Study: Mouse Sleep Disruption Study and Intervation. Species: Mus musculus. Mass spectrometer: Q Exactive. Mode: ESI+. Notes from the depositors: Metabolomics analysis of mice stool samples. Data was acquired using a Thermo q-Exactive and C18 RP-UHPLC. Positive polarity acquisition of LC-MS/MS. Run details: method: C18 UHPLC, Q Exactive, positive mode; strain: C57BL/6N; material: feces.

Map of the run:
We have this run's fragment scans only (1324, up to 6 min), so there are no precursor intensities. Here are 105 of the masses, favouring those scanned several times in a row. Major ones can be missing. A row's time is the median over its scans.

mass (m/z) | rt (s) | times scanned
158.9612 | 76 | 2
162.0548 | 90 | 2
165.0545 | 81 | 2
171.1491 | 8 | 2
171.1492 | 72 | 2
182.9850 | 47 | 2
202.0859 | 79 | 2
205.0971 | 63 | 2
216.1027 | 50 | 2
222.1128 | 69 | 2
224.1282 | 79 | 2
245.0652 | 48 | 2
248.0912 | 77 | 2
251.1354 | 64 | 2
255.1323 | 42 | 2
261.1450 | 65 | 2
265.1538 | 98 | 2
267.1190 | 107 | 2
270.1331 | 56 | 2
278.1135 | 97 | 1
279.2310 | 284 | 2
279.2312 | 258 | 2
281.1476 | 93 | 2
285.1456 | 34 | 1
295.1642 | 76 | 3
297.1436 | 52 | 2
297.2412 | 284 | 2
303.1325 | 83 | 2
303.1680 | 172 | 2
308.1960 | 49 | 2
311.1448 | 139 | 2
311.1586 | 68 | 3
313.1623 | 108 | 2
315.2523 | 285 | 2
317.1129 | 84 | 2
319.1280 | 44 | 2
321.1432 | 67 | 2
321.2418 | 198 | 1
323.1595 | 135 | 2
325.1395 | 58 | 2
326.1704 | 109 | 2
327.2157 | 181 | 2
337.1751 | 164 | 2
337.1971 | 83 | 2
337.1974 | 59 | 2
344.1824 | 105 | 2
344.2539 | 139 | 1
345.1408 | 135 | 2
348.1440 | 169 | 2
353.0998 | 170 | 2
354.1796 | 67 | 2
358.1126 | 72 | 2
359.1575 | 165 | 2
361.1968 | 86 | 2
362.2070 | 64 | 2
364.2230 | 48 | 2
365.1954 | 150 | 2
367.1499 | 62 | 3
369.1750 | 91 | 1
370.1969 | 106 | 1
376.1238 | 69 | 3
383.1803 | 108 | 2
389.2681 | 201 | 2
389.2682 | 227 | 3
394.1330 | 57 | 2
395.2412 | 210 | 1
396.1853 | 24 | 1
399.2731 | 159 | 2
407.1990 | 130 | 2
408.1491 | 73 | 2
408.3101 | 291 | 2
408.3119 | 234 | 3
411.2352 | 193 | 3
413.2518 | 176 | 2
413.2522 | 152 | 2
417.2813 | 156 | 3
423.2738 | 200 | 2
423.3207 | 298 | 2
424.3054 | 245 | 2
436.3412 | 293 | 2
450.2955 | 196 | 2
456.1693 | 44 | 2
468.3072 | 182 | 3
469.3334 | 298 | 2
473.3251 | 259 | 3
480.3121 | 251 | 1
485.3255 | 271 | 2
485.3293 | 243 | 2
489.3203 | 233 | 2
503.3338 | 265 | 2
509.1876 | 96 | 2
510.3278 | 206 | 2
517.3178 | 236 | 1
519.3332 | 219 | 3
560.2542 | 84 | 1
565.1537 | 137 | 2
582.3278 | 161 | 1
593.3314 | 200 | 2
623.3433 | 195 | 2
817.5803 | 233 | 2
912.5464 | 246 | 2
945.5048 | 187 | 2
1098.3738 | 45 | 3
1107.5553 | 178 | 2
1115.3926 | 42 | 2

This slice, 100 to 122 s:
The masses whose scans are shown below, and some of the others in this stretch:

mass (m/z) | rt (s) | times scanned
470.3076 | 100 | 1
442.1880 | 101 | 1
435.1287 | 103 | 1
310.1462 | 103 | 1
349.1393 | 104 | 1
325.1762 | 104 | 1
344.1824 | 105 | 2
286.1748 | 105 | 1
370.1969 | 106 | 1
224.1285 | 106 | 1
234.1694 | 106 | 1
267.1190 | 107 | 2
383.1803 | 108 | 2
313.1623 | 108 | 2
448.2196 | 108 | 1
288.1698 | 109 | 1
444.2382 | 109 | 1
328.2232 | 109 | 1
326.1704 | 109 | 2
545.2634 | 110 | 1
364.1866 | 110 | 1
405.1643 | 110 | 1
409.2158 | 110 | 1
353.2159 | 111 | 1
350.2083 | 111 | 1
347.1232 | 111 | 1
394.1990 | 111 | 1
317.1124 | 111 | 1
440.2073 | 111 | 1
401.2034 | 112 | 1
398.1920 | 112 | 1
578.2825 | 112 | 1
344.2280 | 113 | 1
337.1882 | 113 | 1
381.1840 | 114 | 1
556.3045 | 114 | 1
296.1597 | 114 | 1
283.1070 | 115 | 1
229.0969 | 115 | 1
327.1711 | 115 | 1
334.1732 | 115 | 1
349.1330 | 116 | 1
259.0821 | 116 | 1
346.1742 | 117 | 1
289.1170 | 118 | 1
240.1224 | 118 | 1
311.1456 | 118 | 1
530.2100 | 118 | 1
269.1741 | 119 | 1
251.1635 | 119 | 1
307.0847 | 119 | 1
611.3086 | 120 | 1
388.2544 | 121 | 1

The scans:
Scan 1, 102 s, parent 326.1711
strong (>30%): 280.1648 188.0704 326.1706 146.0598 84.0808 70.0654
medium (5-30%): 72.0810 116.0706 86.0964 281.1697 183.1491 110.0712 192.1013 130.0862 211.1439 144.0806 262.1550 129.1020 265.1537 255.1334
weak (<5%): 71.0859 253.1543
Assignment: Ion formula C15H24N3O5+; adduct and structure open.
Peak assignments: 70.0654: C4H8N+ | 71.0859: C5H11+ | 72.0810: C4H10N+ | 84.0808: C5H10N+ | 86.0964: C5H12N+ | 110.0712: C5H8N3+ | 116.0706: C5H10NO2+ | 129.1020: C6H13N2O+ (loss of C9H11NO4) | 130.0862: C6H12NO2+ (loss of C9H12N2O3) | 144.0806: C10H10N+ (loss of C5H14N2O5) | 146.0598: C9H8NO+ (loss of C6H16N2O4) | 183.1491: C10H19N2O+ (loss of C5H5NO4) | 192.1013: C11H14NO2+ (loss of C4H10N2O3) | 211.1439: C11H19N2O2+ (loss of C4H5NO3) | 253.1543: C13H21N2O3+ (loss of C2H3NO2) | 255.1334: C12H19N2O4+ (loss of C3H5NO) | 262.1550: C14H20N3O2+ (loss of CH2O2 + H2O) | 265.1537: C14H21N2O3+ (loss of CH3NO2) | 280.1648: C14H22N3O3+ (loss of CH2O2) | 326.1706: C15H24N3O5+ precursor

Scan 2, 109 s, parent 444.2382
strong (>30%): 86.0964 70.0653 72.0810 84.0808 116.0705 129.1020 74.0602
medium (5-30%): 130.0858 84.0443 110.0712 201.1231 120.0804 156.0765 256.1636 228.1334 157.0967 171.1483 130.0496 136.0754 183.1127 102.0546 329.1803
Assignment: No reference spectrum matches. Formula: undetermined. By mass alone: 130.0496 C5H8NO3+, 120.0804 C8H10N+, 116.0705 C5H10NO2+, 102.0546 C4H8NO2+, 86.0964 C5H12N+, 84.0808 C5H10N+, 84.0443 C4H6NO+, 74.0602 C3H8NO+, 72.0810 C4H10N+, 70.0653 C4H8N+. Often a marker: 120.0804 (phenylalanine immonium), 86.0964 (leucine or isoleucine immonium), 84.0808 (lysine or pipecolate immonium); isomers are possible.

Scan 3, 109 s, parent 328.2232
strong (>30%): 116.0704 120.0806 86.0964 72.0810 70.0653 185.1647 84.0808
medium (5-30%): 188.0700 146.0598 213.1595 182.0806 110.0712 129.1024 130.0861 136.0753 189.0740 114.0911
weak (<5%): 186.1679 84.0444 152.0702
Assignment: C16H30N3O4+; most likely C16H29N3O4 as [M+H]+. No structure assigned. Class: Carboxylic acids and derivatives.
Peak assignments: 70.0653: C4H8N+ | 72.0810: C4H10N+ | 84.0444: C4H6NO+ | 84.0808: C5H10N+ | 86.0964: C5H12N+ | 110.0712: C5H8N3+ | 114.0911: C6H12NO+ | 116.0704: C5H10NO2+ | 120.0806: C8H10N+ | 129.1024: C6H13N2O+ (loss of C10H17NO3) | 130.0861: C6H12NO2+ (loss of C10H18N2O2) | 136.0753: C8H10NO+ (loss of C8H20N2O3) | 146.0598: C9H8NO+ | 152.0702: C8H10NO2+ (loss of C8H20N2O2) | 182.0806: C9H12NO3+ (loss of C7H18N2O) | 185.1647: C10H21N2O+ (loss of C6H9NO3) | 213.1595: C11H21N2O2+ (loss of C5H9NO2)
Candidates for C16H29N3O4 [M+H]+, with the chance of each: Ile-Val-Pro, CCC(C)C(N)C(=O)NC(C(=O)N1CCCC1C(=O)O)C(C)C, p=10% | Val-Ile-Pro, CCC(C)C(NC(=O)C(N)C(C)C)C(=O)N1CCCC1C(=O)O, p=8% | Leu-Val-Pro, CC(C)CC(N)C(=O)NC(C(=O)N1CCCC1C(=O)O)C(C)C, p=6% | Val-Leu-Pro, CC(C)CC(NC(=O)C(N)C(C)C)C(=O)N1CCCC1C(=O)O, p=4% | something else, p=72%

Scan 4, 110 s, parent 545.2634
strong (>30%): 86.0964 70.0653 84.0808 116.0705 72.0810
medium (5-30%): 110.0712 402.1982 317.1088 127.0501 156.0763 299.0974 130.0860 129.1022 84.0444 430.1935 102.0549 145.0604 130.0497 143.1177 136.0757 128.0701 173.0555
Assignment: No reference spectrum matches. Formula: undetermined. By mass alone: 145.0604 C5H9N2O3+, 130.0497 C5H8NO3+, 116.0705 C5H10NO2+, 102.0549 C4H8NO2+, 86.0964 C5H12N+, 84.0808 C5H10N+, 84.0444 C4H6NO+, 72.0810 C4H10N+, 70.0653 C4H8N+. Often a marker: 86.0964 (leucine or isoleucine immonium), 84.0808 (lysine or pipecolate immonium), 84.0444 (glutamate or glutamine fragment); isomers are possible.

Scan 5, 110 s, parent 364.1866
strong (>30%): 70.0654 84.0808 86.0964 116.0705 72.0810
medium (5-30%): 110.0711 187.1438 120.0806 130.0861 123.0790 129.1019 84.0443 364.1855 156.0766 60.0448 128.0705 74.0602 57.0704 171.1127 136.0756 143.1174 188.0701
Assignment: Tentative composition C18H26N3O5+.
Peak assignments: 57.0704: C4H9+ | 60.0448: C2H6NO+ | 70.0654: C4H8N+ | 72.0810: C4H10N+ | 74.0602: C3H8NO+ | 84.0443: C4H6NO+ | 84.0808: C5H10N+ | 86.0964: C5H12N+ | 110.0711: C5H8N3+ | 116.0705: C5H10NO2+ | 120.0806: C8H10N+ | 123.0790: C6H9N3+• | 128.0705: C6H10NO2+ | 129.1019: C6H13N2O+ | 130.0861: C6H12NO2+ | 136.0756: C8H10NO+ | 143.1174: C7H15N2O+ | 156.0766: C6H10N3O2+ | 171.1127: C8H15N2O2+ (loss of C10H11NO3) | 187.1438: C9H19N2O2+ (loss of C9H7NO3) | 188.0701: C11H10NO2+ (loss of C7H16N2O3) | 364.1855: C18H26N3O5+ precursor

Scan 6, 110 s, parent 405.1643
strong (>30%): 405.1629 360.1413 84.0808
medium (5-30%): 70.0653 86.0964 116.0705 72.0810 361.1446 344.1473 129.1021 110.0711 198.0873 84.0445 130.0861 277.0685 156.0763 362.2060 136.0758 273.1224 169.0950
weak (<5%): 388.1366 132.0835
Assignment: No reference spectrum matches. Formula: undetermined. Precursor loses CH3NO to 360.1413. By mass alone: 116.0705 C5H10NO2+, 86.0964 C5H12N+, 84.0808 C5H10N+, 84.0445 C4H6NO+, 72.0810 C4H10N+, 70.0653 C4H8N+. Often a marker: 86.0964 (leucine or isoleucine immonium), 84.0808 (lysine or pipecolate immonium), 70.0653 (proline immonium); isomers are possible.

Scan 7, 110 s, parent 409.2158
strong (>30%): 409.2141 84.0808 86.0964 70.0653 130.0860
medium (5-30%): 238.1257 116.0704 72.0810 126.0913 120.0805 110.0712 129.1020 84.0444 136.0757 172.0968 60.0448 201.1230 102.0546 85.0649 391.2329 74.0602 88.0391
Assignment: Tentative composition C20H30N3O6+. The selected precursor is its M+1 isotope peak.

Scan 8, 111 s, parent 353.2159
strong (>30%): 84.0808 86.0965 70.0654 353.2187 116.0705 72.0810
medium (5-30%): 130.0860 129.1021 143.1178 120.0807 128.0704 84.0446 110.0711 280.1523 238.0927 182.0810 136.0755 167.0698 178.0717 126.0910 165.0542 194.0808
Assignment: Tentative composition C17H29N4O4+.
Peak assignments: 70.0654: C4H8N+ | 72.0810: C4H10N+ | 84.0446: C4H6NO+ | 84.0808: C5H10N+ | 86.0965: C5H12N+ | 110.0711: C5H8N3+ | 116.0705: C5H10NO2+ | 120.0807: C8H10N+ | 126.0910: C7H12NO+ | 128.0704: C6H10NO2+ | 129.1021: C6H13N2O+ | 130.0860: C6H12NO2+ | 136.0755: C8H10NO+ | 143.1178: C7H15N2O+ | 165.0542: C9H9O3+ (loss of C8H20N4O) | 167.0698: C9H11O3+ (loss of C8H18N4O) | 182.0810: C9H12NO3+ (loss of C8H17N3O) | 194.0808: C10H12NO3+ (loss of C7H17N3O) | 353.2187: C17H29N4O4+ precursor

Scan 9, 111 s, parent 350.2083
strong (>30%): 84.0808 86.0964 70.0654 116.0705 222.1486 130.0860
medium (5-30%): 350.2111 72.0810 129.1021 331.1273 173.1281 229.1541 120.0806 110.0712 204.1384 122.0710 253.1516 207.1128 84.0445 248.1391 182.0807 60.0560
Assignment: C18H28N3O4+; most likely C18H27N3O4 as [M+H]+. No structure assigned. This scan alone may not settle the call.
Peak assignments: 70.0654: C4H8N+ | 72.0810: C4H10N+ | 84.0445: C4H6NO+ | 84.0808: C5H10N+ | 86.0964: C5H12N+ | 110.0712: C5H8N3+ | 116.0705: C5H10NO2+ | 120.0806: C8H10N+ | 122.0710: C6H8N3+ | 129.1021: C6H13N2O+ | 130.0860: C6H12NO2+ | 173.1281: C8H17N2O2+ (loss of C10H11NO2) | 182.0807: C9H12NO3+ (loss of C9H16N2O) | 204.1384: C13H18NO+ (loss of C5H10N2O3) | 207.1128: C11H15N2O2+ (loss of C7H13NO2) | 222.1486: C13H20NO2+ (loss of C5H8N2O2) | 229.1541: C11H21N2O3+ (loss of C7H7NO) | 248.1391: C13H18N3O2+ (loss of C5H10O2) | 350.2111: C18H28N3O4+ precursor
Candidates for C18H27N3O4 [M+H]+, with the chance of each: Phe-Ile-Ala, CCC(C)C(NC(=O)C(N)Cc1ccccc1)C(=O)NC(C)C(=O)O, p=5% | Leu-Phe-Ala, CC(C)CC(N)C(=O)NC(Cc1ccccc1)C(=O)NC(C)C(=O)O, p=4% | Ile-Phe-Ala, CCC(C)C(N)C(=O)NC(Cc1ccccc1)C(=O)NC(C)C(=O)O, p=3% | something else, p=88%

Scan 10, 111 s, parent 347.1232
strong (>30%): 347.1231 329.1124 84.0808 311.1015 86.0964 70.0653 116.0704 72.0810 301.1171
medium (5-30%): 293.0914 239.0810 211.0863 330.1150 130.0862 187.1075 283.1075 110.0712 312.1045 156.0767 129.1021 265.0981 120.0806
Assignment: Tentative composition C17H19N2O6+. The call may need more than this one scan.
Peak assignments: 70.0653: C4H8N+ | 72.0810: C4H10N+ | 84.0808: C5H10N+ | 86.0964: C5H12N+ | 116.0704: C5H10NO2+ | 120.0806: C8H10N+ | 129.1021: C6H13N2O+ | 130.0862: C6H12NO2+ | 211.0863: C13H11N2O+ (loss of C4H8O5) | 239.0810: C14H11N2O2+ (loss of C3H8O4) | 265.0981: C16H13N2O2+ | 283.1075: C16H15N2O3+ (loss of CH2O2 + H2O) | 293.0914: C17H13N2O3+ (loss of 3 H2O) | 301.1171: C16H17N2O4+ (loss of CH2O2) | 311.1015: C17H15N2O4+ (loss of 2 H2O) | 329.1124: C17H17N2O5+ (loss of H2O) | 347.1231: C17H19N2O6+ precursor

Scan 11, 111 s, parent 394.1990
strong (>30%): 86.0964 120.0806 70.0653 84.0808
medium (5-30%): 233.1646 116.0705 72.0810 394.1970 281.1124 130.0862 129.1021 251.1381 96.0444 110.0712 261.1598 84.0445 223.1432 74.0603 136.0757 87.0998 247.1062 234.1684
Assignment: C19H28N3O6+; most likely C19H27N3O6 as [M+H]+. No structure assigned.
Peak assignments: 70.0653: C4H8N+ | 72.0810: C4H10N+ | 74.0603: C3H8NO+ | 84.0445: C4H6NO+ | 84.0808: C5H10N+ | 86.0964: C5H12N+ | 96.0444: C5H6NO+ | 110.0712: C5H8N3+ | 116.0705: C5H10NO2+ | 120.0806: C8H10N+ | 129.1021: C6H13N2O+ | 130.0862: C6H12NO2+ | 136.0757: C8H10NO+ | 223.1432: C12H19N2O2+ (loss of C7H9NO4) | 233.1646: C14H21N2O+ (loss of C5H7NO5) | 247.1062: C13H15N2O3+ (loss of C6H13NO3) | 251.1381: C13H19N2O3+ (loss of C6H9NO3) | 261.1598: C15H21N2O2+ (loss of C4H7NO4) | 281.1124: C13H17N2O5+ (loss of C6H11NO) | 394.1970: C19H28N3O6+ precursor
Candidates for C19H27N3O6 [M+H]+, with the chance of each: Ile-Phe-Asp, CCC(C)C(N)C(=O)NC(Cc1ccccc1)C(=O)NC(CC(=O)O)C(=O)O, p=24% | Leu-Phe-Asp, CC(C)CC(N)C(=O)NC(Cc1ccccc1)C(=O)NC(CC(=O)O)C(=O)O, p=5% | something else, p=71%

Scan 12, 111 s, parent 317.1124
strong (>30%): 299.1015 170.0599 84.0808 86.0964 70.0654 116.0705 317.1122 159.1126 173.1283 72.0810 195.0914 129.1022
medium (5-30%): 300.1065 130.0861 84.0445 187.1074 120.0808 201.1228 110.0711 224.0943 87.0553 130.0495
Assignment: Level 4: C16H17N2O5+.
Peak assignments: 70.0654: C4H8N+ | 72.0810: C4H10N+ | 84.0445: C4H6NO+ | 84.0808: C5H10N+ | 87.0553: C3H7N2O+ | 116.0705: C5H10NO2+ | 120.0808: C8H10N+ (loss of C8H7NO5) | 130.0495: C5H8NO3+ (loss of C11H9NO2) | 130.0861: C6H12NO2+ (loss of C10H5NO3) | 170.0599: C11H8NO+ (loss of C5H9NO4) | 195.0914: C13H11N2+ (loss of C3H6O5) | 224.0943: C14H12N2O+• | 299.1015: C16H15N2O4+ (loss of H2O) | 317.1122: C16H17N2O5+ precursor

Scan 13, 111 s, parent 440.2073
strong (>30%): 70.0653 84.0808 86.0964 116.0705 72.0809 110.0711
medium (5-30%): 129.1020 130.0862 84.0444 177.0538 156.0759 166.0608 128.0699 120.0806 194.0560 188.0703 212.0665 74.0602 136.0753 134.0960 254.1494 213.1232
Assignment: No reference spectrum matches. Formula: undetermined. By mass alone: 134.0960 C9H12N+, 120.0806 C8H10N+, 116.0705 C5H10NO2+, 86.0964 C5H12N+, 84.0808 C5H10N+, 84.0444 C4H6NO+, 74.0602 C3H8NO+, 72.0809 C4H10N+, 70.0653 C4H8N+. Often a marker: 86.0964 (leucine or isoleucine immonium), 84.0808 (lysine or pipecolate immonium), 84.0444 (glutamate or glutamine fragment); isomers are possible.

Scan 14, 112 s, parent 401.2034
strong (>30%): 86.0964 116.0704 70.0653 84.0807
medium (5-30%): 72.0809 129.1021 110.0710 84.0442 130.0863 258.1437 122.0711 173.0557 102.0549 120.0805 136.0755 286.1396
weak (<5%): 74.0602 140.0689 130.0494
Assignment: C17H29N4O7+; most likely C17H28N4O7 as [M+H]+. No structure assigned.
Peak assignments: 70.0653: C4H8N+ | 72.0809: C4H10N+ | 74.0602: C3H8NO+ | 84.0442: C4H6NO+ | 84.0807: C5H10N+ | 86.0964: C5H12N+ | 102.0549: C4H8NO2+ | 110.0710: C5H8N3+ | 116.0704: C5H10NO2+ | 120.0805: C8H10N+ | 122.0711: C6H8N3+ | 129.1021: C6H13N2O+ | 130.0494: C5H8NO3+ | 130.0863: C6H12NO2+ | 136.0755: C8H10NO+ | 173.0557: C6H9N2O4+ | 258.1437: C11H20N3O4+ (loss of C6H9NO3) | 286.1396: C12H20N3O5+ (loss of C5H9NO2)

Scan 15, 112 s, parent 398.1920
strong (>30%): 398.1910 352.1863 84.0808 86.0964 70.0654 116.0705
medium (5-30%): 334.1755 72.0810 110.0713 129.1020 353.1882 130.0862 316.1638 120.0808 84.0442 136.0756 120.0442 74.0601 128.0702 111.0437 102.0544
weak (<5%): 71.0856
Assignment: Tentative composition C18H28N3O7+.
Peak assignments: 70.0654: C4H8N+ | 71.0856: C5H11+ | 72.0810: C4H10N+ | 74.0601: C3H8NO+ | 84.0442: C4H6NO+ | 84.0808: C5H10N+ | 86.0964: C5H12N+ | 102.0544: C4H8NO2+ | 110.0713: C5H8N3+ | 111.0437: C6H7O2+ | 116.0705: C5H10NO2+ | 120.0442: C7H6NO+ | 120.0808: C8H10N+ | 128.0702: C6H10NO2+ | 129.1020: C6H13N2O+ | 130.0862: C6H12NO2+ | 136.0756: C8H10NO+ | 316.1638: C17H22N3O3+ | 334.1755: C17H24N3O4+ (loss of CH2O2 + H2O) | 352.1863: C17H26N3O5+ (loss of CH2O2) | 398.1910: C18H28N3O7+ precursor

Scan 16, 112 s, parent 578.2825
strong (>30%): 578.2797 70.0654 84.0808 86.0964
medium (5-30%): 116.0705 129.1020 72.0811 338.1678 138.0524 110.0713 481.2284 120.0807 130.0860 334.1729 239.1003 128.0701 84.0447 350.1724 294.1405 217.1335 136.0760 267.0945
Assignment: C25H41N5NaO9+; most likely C25H41N5O9 as [M+Na]+. No structure assigned.
Peak assignments: 70.0654: C4H8N+ | 72.0811: C4H10N+ | 84.0447: C4H6NO+ | 84.0808: C5H10N+ | 86.0964: C5H12N+ | 110.0713: C5H8N3+ | 116.0705: C5H10NO2+ | 120.0807: C8H10N+ | 128.0701: C6H10NO2+ | 129.1020: C6H13N2O+ | 130.0860: C6H12NO2+ | 136.0760: C8H10NO+ | 138.0524: C5H9NNaO2+ | 217.1335: C13H17N2O+ | 239.1003: C9H16N2NaO4+ | 578.2797: C25H41N5NaO9+ precursor

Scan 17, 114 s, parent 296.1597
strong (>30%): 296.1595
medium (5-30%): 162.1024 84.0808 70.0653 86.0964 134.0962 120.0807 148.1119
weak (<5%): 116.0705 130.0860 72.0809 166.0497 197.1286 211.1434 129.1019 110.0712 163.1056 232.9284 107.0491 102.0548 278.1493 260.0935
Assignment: Ion formula C14H22N3O4+; adduct and structure open.
Peak assignments: 70.0653: C4H8N+ | 72.0809: C4H10N+ | 84.0808: C5H10N+ | 86.0964: C5H12N+ | 102.0548: C4H8NO2+ (loss of C10H14N2O2) | 107.0491: C7H7O+ (loss of C7H15N3O3) | 110.0712: C5H8N3+ (loss of C9H14O4) | 116.0705: C5H10NO2+ (loss of C9H12N2O2) | 120.0807: C8H10N+ (loss of C6H12N2O4) | 129.1019: C6H13N2O+ (loss of C8H9NO3) | 130.0860: C6H12NO2+ (loss of C8H10N2O2) | 134.0962: C9H12N+ (loss of C5H10N2O4) | 148.1119: C10H14N+ (loss of C4H8N2O4) | 162.1024: C9H12N3+ (loss of C5H10O4) | 166.0497: C8H8NO3+ (loss of C6H14N2O) | 197.1286: C10H17N2O2+ (loss of C4H5NO2) | 211.1434: C11H19N2O2+ (loss of C3H3NO2) | 278.1493: C14H20N3O3+ (loss of H2O) | 296.1595: C14H22N3O4+ precursor
Candidates for C14H18N2O4 [M+NH4]+, with the chance of each: tyrosyl-proline, NC(Cc1ccc(O)cc1)C(=O)N1CCCC1C(=O)O, p=15% | prolyltyrosine, O=C(O)C(Cc1ccc(O)cc1)NC(=O)C1CCCN1, p=5% | something else, p=80%

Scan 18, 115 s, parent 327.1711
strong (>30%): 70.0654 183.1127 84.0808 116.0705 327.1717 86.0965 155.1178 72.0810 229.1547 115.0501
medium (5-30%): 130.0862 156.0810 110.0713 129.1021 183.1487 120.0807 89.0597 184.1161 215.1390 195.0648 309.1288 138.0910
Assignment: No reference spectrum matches. Tentative formulas, best first: C19H23N2O3+, score 0.18. By mass alone: 156.0810 C11H10N+, 120.0807 C8H10N+, 116.0705 C5H10NO2+, 89.0597 C4H9O2+, 86.0965 C5H12N+, 84.0808 C5H10N+, 72.0810 C4H10N+, 70.0654 C4H8N+. Often a marker: 86.0965 (leucine or isoleucine immonium), 84.0808 (lysine or pipecolate immonium), 70.0654 (proline immonium); isomers are possible.

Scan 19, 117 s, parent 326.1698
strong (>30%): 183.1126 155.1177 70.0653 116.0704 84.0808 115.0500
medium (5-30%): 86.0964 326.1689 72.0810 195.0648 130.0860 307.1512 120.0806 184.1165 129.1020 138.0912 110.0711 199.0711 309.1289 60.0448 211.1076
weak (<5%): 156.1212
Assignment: Ion formula C15H24N3O5+; adduct and structure open. Class: Carboxylic acids and derivatives.
Peak assignments: 60.0448: C2H6NO+ | 70.0653: C4H8N+ | 72.0810: C4H10N+ | 84.0808: C5H10N+ | 86.0964: C5H12N+ | 110.0711: C5H8N3+ | 115.0500: C4H7N2O2+ | 116.0704: C5H10NO2+ | 120.0806: C8H10N+ | 129.1020: C6H13N2O+ (loss of C9H11NO4) | 130.0860: C6H12NO2+ (loss of C9H12N2O3) | 138.0912: C8H12NO+ (loss of C7H12N2O4) | 155.1177: C8H15N2O+ (loss of C7H9NO4) | 183.1126: C9H15N2O2+ (loss of C6H9NO3) | 195.0648: C10H11O4+ (loss of C5H13N3O) | 199.0711: C8H11N2O4+ (loss of C7H13NO) | 211.1076: C10H15N2O3+ (loss of C5H9NO2) | 326.1689: C15H24N3O5+ precursor

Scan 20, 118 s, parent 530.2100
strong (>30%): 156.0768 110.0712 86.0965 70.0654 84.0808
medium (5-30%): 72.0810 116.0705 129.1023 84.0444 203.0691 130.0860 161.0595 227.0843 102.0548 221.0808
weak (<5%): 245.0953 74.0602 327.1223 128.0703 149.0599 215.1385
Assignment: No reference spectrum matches. Formula: undetermined. By mass alone: 116.0705 C5H10NO2+, 102.0548 C4H8NO2+, 86.0965 C5H12N+, 84.0808 C5H10N+, 84.0444 C4H6NO+, 72.0810 C4H10N+, 70.0654 C4H8N+. Often a marker: 86.0965 (leucine or isoleucine immonium), 84.0808 (lysine or pipecolate immonium), 70.0654 (proline immonium); isomers are possible.

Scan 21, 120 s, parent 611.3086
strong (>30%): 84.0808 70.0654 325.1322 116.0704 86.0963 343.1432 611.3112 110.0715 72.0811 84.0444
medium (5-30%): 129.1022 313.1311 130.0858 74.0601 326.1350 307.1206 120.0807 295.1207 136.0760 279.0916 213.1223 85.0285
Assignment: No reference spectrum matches. Formula: undetermined. By mass alone: 136.0760 C8H10NO+, 120.0807 C8H10N+, 116.0704 C5H10NO2+, 86.0963 C5H12N+, 85.0285 C4H5O2+, 84.0808 C5H10N+, 84.0444 C4H6NO+, 74.0601 C3H8NO+, 72.0811 C4H10N+, 70.0654 C4H8N+. Often a marker: 86.0963 (leucine or isoleucine immonium), 84.0808 (lysine or pipecolate immonium), 84.0444 (glutamate or glutamine fragment); isomers are possible.

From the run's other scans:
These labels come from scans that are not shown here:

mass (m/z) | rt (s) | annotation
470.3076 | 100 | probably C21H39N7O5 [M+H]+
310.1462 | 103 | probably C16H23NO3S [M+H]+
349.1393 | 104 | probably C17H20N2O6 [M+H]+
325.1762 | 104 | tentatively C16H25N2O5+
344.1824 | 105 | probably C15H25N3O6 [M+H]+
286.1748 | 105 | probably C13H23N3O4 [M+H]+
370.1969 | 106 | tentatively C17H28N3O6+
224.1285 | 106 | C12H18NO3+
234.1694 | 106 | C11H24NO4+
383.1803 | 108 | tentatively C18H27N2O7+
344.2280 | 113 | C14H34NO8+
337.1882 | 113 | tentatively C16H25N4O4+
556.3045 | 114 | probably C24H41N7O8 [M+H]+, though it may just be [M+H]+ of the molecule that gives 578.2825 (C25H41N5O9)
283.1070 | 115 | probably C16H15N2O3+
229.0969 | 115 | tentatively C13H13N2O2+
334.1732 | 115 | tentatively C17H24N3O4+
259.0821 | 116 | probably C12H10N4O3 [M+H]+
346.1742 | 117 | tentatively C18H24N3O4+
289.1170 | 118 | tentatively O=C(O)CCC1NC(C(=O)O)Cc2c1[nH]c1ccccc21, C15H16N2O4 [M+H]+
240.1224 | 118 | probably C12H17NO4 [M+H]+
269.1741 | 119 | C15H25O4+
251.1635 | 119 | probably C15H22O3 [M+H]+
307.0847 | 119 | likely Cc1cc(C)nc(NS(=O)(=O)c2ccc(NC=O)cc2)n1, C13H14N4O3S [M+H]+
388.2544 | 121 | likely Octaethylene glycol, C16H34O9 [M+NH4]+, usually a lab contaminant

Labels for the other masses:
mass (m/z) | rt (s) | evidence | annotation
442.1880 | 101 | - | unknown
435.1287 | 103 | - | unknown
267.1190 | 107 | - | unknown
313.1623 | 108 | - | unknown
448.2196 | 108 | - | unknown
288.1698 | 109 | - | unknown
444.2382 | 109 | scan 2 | unknown
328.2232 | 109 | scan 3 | probably C16H29N3O4 [M+H]+
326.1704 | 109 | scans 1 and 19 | C15H24N3O5+
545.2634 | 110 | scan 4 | unknown
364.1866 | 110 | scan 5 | tentatively C18H26N3O5+
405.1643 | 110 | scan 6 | unknown
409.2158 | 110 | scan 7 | perhaps an isotope peak of C20H30N3O6+
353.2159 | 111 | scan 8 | tentatively C17H29N4O4+
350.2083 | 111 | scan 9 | probably C18H27N3O4 [M+H]+
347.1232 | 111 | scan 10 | tentatively C17H19N2O6+
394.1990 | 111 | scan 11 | probably C19H27N3O6 [M+H]+
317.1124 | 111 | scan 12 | C16H17N2O5+
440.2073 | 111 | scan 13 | unknown
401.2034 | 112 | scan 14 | probably C17H28N4O7 [M+H]+
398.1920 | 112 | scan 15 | tentatively C18H28N3O7+
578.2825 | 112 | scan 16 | probably C25H41N5O9 [M+Na]+
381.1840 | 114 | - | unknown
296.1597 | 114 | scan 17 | C14H22N3O4+
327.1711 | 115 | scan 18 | unknown
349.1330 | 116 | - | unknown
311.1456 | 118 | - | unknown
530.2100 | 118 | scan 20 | unknown
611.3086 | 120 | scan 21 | unknown